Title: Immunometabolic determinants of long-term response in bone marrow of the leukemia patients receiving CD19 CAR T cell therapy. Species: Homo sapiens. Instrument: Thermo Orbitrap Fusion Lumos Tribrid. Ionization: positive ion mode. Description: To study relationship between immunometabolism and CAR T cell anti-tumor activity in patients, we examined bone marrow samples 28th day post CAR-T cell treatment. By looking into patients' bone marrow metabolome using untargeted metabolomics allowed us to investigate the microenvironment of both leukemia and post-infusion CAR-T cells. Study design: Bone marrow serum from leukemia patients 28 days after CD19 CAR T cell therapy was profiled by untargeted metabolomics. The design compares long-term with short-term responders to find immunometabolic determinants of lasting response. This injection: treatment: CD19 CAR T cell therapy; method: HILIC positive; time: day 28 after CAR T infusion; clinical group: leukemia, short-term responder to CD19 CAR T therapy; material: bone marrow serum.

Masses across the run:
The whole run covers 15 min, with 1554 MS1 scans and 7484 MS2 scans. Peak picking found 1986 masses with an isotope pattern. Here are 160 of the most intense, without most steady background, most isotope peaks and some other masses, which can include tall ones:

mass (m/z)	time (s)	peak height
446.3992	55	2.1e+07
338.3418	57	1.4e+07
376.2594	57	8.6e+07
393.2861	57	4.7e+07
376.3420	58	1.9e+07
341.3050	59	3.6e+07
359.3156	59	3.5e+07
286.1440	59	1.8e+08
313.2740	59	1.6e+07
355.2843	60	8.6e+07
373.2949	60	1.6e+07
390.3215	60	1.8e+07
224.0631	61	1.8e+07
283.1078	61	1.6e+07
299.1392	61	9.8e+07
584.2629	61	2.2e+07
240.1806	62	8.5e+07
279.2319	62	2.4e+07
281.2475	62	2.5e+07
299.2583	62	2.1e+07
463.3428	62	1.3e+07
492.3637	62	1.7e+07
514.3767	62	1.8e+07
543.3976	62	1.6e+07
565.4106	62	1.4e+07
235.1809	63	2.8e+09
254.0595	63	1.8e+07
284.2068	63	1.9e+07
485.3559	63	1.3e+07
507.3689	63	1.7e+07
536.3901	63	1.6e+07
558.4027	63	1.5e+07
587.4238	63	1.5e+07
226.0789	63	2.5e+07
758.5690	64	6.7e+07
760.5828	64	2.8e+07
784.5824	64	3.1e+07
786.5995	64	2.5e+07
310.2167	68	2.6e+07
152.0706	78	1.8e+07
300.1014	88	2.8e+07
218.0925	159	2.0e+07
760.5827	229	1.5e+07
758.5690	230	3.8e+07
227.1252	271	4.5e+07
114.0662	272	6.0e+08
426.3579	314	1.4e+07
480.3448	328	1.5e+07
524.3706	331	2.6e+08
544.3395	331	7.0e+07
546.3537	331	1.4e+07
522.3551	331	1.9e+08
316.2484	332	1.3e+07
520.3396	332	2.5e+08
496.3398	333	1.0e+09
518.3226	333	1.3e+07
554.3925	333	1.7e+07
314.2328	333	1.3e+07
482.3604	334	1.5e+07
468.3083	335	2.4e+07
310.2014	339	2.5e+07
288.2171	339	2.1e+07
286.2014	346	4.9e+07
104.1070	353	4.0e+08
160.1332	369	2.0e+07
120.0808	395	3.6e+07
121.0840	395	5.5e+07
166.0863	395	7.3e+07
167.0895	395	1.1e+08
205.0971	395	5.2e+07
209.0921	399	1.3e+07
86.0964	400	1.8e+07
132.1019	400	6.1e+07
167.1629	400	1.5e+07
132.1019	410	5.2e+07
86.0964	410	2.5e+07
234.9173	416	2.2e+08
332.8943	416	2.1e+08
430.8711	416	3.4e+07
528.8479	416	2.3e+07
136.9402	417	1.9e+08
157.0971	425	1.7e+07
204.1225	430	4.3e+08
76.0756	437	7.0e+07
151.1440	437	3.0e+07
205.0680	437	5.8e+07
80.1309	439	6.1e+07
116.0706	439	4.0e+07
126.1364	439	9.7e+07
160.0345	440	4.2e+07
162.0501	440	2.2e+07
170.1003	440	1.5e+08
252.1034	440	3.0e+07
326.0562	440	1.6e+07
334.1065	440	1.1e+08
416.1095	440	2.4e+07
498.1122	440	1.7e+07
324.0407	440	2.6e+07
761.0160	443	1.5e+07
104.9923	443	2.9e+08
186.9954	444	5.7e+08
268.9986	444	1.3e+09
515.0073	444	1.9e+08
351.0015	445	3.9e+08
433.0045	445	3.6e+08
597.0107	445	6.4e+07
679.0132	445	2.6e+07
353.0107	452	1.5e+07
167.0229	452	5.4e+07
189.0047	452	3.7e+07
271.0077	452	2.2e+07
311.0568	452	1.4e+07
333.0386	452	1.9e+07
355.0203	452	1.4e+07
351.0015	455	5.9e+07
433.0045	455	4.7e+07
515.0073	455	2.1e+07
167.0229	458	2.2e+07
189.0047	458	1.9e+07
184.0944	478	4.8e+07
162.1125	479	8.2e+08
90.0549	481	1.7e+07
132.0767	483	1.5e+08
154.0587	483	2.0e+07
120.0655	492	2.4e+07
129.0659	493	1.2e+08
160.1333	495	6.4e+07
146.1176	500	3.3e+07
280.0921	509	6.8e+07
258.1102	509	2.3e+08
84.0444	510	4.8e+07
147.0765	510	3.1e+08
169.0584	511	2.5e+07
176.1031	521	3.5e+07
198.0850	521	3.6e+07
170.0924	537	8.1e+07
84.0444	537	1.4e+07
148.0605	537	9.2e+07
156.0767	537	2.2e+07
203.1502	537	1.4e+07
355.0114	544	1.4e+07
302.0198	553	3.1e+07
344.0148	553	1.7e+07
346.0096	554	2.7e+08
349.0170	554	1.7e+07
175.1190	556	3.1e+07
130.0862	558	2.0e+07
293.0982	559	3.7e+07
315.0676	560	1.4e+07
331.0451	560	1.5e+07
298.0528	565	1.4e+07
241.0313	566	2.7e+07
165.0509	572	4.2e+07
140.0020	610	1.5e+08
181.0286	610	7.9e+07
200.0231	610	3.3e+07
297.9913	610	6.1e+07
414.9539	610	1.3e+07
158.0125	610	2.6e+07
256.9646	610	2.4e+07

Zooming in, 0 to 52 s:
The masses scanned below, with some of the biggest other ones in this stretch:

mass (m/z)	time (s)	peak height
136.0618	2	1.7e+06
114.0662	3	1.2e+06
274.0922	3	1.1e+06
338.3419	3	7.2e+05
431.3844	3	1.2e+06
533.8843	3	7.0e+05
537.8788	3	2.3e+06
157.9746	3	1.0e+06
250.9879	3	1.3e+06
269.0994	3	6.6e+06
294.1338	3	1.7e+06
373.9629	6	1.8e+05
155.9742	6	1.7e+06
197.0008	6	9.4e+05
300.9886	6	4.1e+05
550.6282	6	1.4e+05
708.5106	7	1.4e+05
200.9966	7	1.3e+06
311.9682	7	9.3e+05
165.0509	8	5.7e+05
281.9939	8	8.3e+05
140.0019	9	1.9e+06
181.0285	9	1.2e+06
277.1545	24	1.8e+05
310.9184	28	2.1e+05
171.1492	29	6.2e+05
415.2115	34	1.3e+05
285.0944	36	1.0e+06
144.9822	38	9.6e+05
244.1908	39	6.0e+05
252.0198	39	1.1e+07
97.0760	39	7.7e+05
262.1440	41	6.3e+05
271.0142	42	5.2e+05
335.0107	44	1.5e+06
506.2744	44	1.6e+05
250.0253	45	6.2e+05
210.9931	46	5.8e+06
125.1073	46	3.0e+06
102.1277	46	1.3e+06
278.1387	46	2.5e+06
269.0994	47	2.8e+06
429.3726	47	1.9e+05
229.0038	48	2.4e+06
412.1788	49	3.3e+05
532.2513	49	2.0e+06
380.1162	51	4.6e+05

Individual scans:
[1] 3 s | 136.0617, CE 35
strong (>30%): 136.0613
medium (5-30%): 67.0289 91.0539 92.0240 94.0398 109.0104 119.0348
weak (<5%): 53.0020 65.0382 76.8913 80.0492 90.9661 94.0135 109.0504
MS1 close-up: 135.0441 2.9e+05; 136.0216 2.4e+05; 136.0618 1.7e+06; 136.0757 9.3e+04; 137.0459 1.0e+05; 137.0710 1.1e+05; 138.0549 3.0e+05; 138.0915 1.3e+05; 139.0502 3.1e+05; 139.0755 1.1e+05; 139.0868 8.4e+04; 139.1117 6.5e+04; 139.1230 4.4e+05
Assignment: Best ion formula, uncertain: C5H6N5+. The call may need more than this one scan.
Assigned peaks: 67.0289 C3H3N2+ (C2H3N3 lost) | 92.0240 C4H2N3+ (CH4N2 lost) | 94.0398 C4H4N3+ (CH2N2 lost) | 109.0504 C4H5N4+ (HCN lost) | 119.0348 C5H3N4+ (NH3 lost) | 136.0613 precursor

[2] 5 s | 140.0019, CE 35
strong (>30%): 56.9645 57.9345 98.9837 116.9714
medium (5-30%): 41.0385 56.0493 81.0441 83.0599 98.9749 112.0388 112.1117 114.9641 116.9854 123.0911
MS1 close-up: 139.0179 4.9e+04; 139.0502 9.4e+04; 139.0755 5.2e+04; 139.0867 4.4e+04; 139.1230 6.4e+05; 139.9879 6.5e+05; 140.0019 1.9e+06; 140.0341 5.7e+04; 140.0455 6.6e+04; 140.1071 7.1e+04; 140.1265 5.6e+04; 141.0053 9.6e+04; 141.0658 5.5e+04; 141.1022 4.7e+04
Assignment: Likely inorganic or metal-containing ion.

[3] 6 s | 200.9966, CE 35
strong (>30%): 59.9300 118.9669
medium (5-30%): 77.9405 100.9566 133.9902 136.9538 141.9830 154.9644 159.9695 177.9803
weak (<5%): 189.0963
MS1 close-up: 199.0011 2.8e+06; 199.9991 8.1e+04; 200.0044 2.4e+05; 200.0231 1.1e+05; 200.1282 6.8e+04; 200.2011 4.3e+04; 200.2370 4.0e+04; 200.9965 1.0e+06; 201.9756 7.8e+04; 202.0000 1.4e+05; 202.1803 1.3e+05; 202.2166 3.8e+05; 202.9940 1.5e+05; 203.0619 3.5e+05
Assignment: Likely inorganic or metal-containing ion.

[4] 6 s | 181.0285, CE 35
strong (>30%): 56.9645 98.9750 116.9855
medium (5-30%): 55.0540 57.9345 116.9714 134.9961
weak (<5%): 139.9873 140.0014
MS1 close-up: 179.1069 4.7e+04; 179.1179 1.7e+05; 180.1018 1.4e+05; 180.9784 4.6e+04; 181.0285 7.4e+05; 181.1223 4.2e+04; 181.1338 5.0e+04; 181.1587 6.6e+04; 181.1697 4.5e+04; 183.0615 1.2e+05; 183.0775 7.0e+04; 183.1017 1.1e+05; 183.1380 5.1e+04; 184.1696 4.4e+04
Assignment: Likely inorganic or metal-containing ion.

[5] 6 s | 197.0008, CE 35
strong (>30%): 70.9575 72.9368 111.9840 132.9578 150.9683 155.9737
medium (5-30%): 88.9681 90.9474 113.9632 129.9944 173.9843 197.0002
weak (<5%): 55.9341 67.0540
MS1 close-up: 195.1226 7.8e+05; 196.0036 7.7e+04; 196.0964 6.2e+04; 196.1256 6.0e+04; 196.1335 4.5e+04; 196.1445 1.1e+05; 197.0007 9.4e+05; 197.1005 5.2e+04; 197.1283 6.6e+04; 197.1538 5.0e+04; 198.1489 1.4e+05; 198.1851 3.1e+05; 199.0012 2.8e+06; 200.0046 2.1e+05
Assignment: Likely inorganic or metal-containing ion.

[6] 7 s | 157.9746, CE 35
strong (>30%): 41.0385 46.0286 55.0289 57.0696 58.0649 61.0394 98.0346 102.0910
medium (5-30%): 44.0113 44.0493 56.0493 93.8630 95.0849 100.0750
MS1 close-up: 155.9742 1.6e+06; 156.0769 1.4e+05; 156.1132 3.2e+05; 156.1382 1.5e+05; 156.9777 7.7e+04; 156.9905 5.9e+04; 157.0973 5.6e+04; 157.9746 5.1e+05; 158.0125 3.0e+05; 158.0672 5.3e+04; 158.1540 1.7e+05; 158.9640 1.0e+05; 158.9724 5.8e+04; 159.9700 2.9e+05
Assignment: Formula: undetermined. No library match. The spectrum may be mixed.

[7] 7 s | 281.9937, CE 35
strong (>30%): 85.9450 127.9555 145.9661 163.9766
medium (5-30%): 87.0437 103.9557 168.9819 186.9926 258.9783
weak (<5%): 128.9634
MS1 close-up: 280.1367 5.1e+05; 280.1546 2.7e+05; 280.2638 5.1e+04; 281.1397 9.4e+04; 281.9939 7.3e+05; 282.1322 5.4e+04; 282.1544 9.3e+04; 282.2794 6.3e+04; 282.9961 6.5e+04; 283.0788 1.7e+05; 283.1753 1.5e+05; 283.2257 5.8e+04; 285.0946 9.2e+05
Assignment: Likely inorganic or metal-containing ion.

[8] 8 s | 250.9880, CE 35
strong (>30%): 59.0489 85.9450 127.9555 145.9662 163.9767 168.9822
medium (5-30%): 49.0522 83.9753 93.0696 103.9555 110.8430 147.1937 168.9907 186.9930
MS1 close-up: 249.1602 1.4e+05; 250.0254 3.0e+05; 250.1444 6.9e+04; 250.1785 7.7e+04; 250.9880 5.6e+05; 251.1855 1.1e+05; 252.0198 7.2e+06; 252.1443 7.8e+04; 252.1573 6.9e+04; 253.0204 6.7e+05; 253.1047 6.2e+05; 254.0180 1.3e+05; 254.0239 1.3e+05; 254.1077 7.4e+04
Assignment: Formula: undetermined. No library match.

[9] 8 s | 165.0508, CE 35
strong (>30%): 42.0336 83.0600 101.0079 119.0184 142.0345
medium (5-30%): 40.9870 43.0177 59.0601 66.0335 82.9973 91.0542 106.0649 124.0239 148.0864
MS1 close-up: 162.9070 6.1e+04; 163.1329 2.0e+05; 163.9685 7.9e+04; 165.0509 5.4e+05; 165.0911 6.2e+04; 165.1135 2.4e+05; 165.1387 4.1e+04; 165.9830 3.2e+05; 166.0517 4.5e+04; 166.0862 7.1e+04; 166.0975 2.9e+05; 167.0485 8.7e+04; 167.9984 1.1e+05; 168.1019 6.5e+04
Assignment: Fragments with one fitting formula: 59.0601 C2H7N2+, 43.0177 C2H3O+. Formula: undetermined. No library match.

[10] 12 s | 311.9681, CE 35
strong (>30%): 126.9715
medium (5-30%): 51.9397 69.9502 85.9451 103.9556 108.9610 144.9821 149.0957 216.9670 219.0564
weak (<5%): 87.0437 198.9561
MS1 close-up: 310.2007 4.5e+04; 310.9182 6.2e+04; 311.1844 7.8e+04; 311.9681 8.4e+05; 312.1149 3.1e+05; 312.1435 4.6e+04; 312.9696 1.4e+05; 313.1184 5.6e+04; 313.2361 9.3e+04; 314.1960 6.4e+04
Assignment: Likely inorganic or metal-containing ion.

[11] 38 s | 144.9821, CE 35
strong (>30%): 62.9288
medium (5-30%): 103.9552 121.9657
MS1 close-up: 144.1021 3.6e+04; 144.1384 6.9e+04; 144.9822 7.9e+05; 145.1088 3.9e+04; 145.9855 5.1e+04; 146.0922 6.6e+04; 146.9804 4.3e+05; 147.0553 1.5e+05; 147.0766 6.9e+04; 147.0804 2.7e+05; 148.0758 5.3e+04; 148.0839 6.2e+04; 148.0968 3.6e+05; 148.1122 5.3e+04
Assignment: Likely inorganic or metal-containing ion.

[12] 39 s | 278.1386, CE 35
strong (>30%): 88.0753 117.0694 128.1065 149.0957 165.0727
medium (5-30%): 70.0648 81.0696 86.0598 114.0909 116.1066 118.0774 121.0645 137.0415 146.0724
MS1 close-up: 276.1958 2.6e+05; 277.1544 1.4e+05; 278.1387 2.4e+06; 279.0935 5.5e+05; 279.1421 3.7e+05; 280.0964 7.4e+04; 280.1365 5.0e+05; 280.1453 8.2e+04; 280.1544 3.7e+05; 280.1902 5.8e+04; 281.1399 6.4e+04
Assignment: Ion C15H20NO4+, likely [M+H]+ of C15H19NO4; structure open. Class: Carboxylic acids and derivatives. A better scan would help confirm this.
Assigned peaks: 70.0648 C4H8N+ | 81.0696 C6H9+ (C9H11NO4 lost) | 86.0598 C4H8NO+ (C11H12O3 lost) | 88.0753 C4H10NO+ (C11H10O3 lost) | 114.0909 C6H12NO+ (C9H8O3 lost) | 116.1066 C6H14NO+ (C9H6O3 lost) | 117.0694 C9H9+ (C6H11NO4 lost) | 121.0645 C8H9O+ (C7H11NO3 lost) | 128.1065 C7H14NO+ (C8H6O3 lost) | 149.0957 C10H13O+ (C5H7NO3 lost)

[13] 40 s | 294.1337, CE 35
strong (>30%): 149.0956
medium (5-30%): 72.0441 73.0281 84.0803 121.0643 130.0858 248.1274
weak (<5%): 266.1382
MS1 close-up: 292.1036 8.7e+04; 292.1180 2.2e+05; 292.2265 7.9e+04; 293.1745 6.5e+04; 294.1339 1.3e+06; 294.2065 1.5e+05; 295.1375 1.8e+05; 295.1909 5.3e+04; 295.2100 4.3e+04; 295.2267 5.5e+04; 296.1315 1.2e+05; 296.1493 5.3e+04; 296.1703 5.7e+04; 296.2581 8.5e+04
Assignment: Ion C15H20NO5+, likely [M+H]+ of C15H19NO5; structure open.
Assigned peaks: 72.0441 C3H6NO+ | 73.0281 C3H5O2+ | 84.0803 C5H10N+ | 121.0643 C8H9O+ (C7H11NO4 lost) | 130.0858 C6H12NO2+ (C9H8O3 lost) | 149.0956 C10H13O+ (C5H7NO4 lost) | 248.1274 C14H18NO3+ (CH2O2 lost) | 266.1382 C14H20NO4+ (CO lost)

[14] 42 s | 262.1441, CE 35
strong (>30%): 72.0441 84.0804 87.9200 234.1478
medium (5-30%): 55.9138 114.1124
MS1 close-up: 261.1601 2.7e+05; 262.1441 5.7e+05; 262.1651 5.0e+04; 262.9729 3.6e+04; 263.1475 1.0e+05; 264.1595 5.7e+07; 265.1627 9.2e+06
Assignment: Composition C15H20NO3+; not identified further.
Assigned peaks: 72.0441 C3H6NO+ (C12H14O2 lost) | 84.0804 C5H10N+ (C10H10O3 lost) | 234.1478 C14H20NO2+ (CO lost)

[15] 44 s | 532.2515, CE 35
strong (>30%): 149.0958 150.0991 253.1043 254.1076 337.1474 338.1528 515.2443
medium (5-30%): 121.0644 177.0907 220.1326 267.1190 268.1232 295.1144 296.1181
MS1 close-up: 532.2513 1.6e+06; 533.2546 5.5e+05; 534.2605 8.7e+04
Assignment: Fragments with one fitting formula: 149.0958 C10H13O+, 121.0644 C8H9O+. Formula: undetermined. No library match.

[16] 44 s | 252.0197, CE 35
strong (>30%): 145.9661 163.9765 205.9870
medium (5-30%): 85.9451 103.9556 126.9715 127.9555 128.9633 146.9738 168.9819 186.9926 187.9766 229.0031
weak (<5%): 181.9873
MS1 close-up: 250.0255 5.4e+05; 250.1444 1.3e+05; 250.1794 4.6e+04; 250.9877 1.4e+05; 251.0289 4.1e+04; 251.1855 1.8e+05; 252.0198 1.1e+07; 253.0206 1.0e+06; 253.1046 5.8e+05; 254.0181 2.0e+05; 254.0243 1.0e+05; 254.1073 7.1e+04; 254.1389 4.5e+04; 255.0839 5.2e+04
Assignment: Likely inorganic or metal-containing ion.

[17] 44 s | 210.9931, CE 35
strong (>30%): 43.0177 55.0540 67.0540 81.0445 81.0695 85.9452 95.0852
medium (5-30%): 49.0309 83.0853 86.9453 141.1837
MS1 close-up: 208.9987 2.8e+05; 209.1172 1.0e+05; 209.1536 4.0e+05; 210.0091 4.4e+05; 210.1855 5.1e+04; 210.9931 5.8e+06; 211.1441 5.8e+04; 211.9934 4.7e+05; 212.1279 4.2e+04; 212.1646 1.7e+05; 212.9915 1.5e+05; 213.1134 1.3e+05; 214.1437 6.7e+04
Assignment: Formula: undetermined. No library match.

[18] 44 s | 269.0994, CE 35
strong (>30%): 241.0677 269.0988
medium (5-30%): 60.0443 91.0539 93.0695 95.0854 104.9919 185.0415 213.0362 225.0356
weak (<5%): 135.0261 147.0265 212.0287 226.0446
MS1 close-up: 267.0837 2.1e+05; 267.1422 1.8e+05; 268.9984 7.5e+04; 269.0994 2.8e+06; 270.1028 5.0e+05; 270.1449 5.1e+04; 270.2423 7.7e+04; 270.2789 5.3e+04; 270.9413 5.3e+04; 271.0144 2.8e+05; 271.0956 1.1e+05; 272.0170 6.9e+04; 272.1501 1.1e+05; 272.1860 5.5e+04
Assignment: [M+H]+ of C17H16OS; probably 2,4-Diethyl-thioxanthen-9-one, CCc1cc(CC)c2sc3ccccc3c(=O)c2c1 or a near isomer. Class: Benzothiophenes.
Chance of each structure for C17H16OS [M+H]+: 2,4-Diethyl-thioxanthen-9-one, CCc1cc(CC)c2sc3ccccc3c(=O)c2c1: 44% | other: 56%
Assigned peaks: 91.0539 C7H7+ (C10H10OS lost) | 93.0695 C7H9+ (C10H8OS lost) | 95.0854 C7H11+ (C10H6OS lost) | 135.0261 C8H7S+ (C9H10O lost) | 147.0265 C9H7S+ (C8H10O lost) | 185.0415 C12H9S+ (C5H8O lost) | 213.0362 C13H9OS+ (C4H8 lost) | 225.0356 C14H9OS+ (C3H8 lost) | 241.0677 C15H13OS+ (C2H4 lost) | 269.0988 precursor

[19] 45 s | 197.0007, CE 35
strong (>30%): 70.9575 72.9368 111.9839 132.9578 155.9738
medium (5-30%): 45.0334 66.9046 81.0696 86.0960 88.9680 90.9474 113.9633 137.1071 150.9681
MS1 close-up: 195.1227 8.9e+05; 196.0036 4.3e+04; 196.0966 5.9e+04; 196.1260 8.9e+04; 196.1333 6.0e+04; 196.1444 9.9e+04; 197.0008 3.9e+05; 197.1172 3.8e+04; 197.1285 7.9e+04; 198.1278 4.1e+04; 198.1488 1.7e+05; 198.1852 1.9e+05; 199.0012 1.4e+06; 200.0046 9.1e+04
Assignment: Likely inorganic or metal-containing ion.

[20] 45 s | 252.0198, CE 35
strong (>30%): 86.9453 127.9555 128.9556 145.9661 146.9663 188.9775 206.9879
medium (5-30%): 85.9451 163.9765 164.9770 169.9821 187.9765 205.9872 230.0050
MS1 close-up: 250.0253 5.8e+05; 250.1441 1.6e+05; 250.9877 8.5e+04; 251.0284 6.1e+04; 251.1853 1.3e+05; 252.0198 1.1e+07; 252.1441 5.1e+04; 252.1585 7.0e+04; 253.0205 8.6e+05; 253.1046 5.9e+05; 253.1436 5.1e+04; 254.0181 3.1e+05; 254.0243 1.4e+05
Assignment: Likely inorganic or metal-containing ion.

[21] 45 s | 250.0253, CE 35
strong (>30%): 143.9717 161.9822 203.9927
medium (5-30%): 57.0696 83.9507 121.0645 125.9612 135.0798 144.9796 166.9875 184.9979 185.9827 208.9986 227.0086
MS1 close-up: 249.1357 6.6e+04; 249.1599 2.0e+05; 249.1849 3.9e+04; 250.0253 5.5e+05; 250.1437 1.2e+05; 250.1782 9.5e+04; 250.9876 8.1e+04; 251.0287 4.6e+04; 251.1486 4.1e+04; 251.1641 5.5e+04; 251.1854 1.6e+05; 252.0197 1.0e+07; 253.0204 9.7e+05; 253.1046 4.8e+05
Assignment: Likely inorganic or metal-containing ion.

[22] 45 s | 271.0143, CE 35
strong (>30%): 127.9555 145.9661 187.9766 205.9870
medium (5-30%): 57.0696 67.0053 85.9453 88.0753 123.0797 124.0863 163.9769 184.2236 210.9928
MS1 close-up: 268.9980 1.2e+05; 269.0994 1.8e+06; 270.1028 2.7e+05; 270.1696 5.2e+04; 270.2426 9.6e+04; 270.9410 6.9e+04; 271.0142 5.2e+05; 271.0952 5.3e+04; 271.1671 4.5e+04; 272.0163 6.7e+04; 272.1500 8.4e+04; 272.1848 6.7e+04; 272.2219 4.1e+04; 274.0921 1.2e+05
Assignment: Likely inorganic or metal-containing ion.

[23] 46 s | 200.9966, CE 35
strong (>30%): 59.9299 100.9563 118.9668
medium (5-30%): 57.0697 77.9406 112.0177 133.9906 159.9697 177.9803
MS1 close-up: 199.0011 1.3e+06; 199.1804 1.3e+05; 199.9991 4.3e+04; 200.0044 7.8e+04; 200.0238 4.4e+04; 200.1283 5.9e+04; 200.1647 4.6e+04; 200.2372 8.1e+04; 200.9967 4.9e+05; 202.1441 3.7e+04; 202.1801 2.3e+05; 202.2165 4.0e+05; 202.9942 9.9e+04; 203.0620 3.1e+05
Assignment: Likely inorganic or metal-containing ion.

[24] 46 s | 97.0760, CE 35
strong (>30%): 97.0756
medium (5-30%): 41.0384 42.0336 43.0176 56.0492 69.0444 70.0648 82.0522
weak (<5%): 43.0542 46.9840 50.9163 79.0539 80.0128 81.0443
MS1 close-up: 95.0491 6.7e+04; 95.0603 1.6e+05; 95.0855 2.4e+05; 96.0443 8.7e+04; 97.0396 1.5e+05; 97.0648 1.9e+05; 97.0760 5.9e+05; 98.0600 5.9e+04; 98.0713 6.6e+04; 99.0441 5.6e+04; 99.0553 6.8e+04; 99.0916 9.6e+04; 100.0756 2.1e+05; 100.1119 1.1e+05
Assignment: Composition C5H9N2+; not identified further.
Assigned peaks: 41.0384 C3H5+ (C2H4N2 lost) | 42.0336 C2H4N+ (C3H5N lost) | 43.0542 C3H7+ (C2H2N2 lost) | 56.0492 C3H6N+ (C2H3N lost) | 69.0444 C3H5N2+ (C2H4 lost) | 70.0648 C4H8N+ (HCN lost) | 81.0443 C4H5N2+ (CH4 lost) | 97.0756 precursor

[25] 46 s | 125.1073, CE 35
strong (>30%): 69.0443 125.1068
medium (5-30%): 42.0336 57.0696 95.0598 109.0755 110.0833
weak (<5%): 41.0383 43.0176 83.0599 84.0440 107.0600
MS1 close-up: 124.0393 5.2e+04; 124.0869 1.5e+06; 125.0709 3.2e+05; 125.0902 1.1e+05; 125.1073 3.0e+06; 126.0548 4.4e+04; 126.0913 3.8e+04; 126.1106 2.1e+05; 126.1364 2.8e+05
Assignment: Composition C7H13N2+; not identified further. Class: Azoles.
Assigned peaks: 41.0383 C3H5+ (C4H8N2 lost) | 42.0336 C2H4N+ (C5H9N lost) | 57.0696 C4H9+ (C3H4N2 lost) | 69.0443 C3H5N2+ (C4H8 lost) | 83.0599 C4H7N2+ (C3H6 lost) | 95.0598 C5H7N2+ (C2H6 lost) | 109.0755 C6H9N2+ (CH4 lost) | 125.1068 precursor

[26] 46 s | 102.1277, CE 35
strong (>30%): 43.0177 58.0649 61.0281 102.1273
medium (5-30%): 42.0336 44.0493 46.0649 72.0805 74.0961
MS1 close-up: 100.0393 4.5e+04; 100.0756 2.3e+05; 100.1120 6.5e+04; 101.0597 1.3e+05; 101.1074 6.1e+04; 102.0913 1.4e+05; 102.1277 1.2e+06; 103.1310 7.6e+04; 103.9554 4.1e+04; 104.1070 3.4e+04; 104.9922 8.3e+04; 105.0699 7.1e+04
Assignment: Composition C6H16N+; not identified further.

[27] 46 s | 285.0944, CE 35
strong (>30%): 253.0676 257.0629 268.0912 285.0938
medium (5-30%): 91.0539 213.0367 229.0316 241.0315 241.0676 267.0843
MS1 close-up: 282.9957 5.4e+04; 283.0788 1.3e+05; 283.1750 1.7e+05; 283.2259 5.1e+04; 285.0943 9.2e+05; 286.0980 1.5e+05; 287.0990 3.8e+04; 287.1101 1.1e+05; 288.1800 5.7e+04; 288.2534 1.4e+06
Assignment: Losses from the precursor: C2H4 to 257.0629, CH4O to 253.0676, C4H8 to 229.0316. Fragments with one fitting formula: 91.0539 C7H7+. Formula candidates: C17H17O2S+, score 0.47; C11H18NaO7+, score 0.40. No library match.

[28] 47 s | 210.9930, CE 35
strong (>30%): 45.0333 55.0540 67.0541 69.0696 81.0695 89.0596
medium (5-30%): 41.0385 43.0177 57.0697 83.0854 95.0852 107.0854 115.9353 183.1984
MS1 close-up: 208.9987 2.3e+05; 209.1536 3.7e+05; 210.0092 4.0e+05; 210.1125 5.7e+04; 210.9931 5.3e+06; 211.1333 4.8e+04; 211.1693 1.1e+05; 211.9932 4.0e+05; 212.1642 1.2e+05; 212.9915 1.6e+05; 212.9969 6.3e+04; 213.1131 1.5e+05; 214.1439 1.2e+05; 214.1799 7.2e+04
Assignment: Formula: undetermined. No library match.

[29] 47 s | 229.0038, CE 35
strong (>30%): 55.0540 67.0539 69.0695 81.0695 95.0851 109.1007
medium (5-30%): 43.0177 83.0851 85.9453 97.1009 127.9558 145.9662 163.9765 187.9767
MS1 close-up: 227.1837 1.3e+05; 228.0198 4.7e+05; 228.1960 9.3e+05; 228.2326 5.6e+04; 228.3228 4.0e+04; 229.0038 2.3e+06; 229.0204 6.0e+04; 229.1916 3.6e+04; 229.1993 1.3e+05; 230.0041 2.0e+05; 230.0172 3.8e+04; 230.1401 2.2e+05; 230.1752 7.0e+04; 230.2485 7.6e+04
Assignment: Formula: undetermined. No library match.

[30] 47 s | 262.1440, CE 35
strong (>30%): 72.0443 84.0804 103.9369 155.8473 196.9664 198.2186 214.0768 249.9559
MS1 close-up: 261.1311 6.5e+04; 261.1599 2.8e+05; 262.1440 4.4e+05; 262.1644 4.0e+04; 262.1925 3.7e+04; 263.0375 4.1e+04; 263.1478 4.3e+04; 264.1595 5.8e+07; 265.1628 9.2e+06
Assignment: Best ion formula, uncertain: C15H20NO3+. A better scan would help confirm this. Some main peaks are unassigned, so the spectrum may be mixed.

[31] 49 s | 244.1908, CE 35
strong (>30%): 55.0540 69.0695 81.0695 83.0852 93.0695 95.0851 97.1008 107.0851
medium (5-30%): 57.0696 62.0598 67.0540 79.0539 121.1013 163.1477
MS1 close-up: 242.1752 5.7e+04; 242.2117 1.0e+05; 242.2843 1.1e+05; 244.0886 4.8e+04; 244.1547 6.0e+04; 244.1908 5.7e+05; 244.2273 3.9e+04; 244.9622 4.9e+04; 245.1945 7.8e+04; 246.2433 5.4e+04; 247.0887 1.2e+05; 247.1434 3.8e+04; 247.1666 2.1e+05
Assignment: Ion C13H26NO3+, likely [M+H]+ of C13H25NO3; structure open.
Assigned peaks: 55.0540 C4H7+ (C9H19NO3 lost) | 57.0696 C4H9+ (C9H17NO3 lost) | 62.0598 C2H8NO+ (C11H18O2 lost) | 67.0540 C5H7+ (C8H19NO3 lost) | 69.0695 C5H9+ (C8H17NO3 lost) | 79.0539 C6H7+ | 81.0695 C6H9+ (C7H17NO3 lost) | 83.0852 C6H11+ (C7H15NO3 lost) | 93.0695 C7H9+ | 95.0851 C7H11+ (C6H15NO3 lost) | 97.1008 C7H13+ (C6H13NO3 lost) | 107.0851 C8H11+ | 121.1013 C9H13+ | 163.1477 C12H19+

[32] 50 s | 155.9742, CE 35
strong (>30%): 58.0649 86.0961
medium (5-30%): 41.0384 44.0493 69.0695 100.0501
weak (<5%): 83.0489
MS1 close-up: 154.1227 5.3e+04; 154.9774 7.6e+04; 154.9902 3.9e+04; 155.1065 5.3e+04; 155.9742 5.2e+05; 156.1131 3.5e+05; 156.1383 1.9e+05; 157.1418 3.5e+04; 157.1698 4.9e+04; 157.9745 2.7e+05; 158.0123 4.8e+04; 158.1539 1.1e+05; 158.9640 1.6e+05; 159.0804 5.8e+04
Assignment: Formula: undetermined. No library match. The spectrum may be mixed.

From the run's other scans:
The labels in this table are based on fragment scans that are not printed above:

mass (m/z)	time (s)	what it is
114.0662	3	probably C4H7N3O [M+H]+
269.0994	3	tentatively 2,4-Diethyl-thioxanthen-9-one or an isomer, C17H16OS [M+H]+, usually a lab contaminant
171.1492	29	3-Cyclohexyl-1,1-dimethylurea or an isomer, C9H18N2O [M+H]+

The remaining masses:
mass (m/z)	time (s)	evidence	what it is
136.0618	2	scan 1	tentatively C5H6N5+
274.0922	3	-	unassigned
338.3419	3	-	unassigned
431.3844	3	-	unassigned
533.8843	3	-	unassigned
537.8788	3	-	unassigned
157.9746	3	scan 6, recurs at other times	unassigned (perhaps background, or a peak's tail)
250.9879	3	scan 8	unassigned
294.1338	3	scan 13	probably C15H19NO5 [M+H]+
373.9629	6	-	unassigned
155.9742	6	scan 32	unassigned
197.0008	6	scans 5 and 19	probably an inorganic or metal-containing ion
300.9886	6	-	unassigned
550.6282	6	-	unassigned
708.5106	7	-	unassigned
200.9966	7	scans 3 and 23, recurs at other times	probably an inorganic or metal-containing ion (perhaps background, or a peak's tail)
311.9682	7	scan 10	probably an inorganic or metal-containing ion
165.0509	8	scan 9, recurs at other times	unassigned (perhaps background, or a peak's tail)
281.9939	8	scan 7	probably an inorganic or metal-containing ion
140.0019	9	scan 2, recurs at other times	probably an inorganic or metal-containing ion (perhaps background, or a peak's tail)
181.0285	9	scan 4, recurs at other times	probably an inorganic or metal-containing ion (perhaps background, or a peak's tail)
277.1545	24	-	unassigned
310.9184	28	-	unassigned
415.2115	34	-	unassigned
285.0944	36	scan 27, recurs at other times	unassigned (perhaps background, or a peak's tail)
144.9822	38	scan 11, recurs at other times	probably an inorganic or metal-containing ion (perhaps background, or a peak's tail)
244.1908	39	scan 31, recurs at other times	probably C13H25NO3 [M+H]+ (perhaps background, or a peak's tail)
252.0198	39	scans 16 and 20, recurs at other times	probably an inorganic or metal-containing ion (perhaps background, or a peak's tail)
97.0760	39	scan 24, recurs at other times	C5H9N2+ (perhaps background, or a peak's tail)
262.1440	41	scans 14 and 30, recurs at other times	C15H20NO3+ (perhaps background, or a peak's tail)
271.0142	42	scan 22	probably an inorganic or metal-containing ion
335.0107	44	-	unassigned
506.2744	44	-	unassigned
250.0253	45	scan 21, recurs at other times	probably an inorganic or metal-containing ion (perhaps background, or a peak's tail)
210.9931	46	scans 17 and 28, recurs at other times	unassigned (perhaps background, or a peak's tail)
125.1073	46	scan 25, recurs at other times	C7H13N2+ (perhaps background, or a peak's tail)
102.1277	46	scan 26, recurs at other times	probably C6H16N+ (perhaps background, or a peak's tail)
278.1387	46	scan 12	probably C15H19NO4 [M+H]+
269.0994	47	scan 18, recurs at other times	likely 2,4-Diethyl-thioxanthen-9-one or an isomer, C17H16OS [M+H]+, usually a lab contaminant (perhaps background, or a peak's tail)
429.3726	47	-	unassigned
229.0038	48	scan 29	unassigned
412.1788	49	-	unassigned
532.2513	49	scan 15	unassigned
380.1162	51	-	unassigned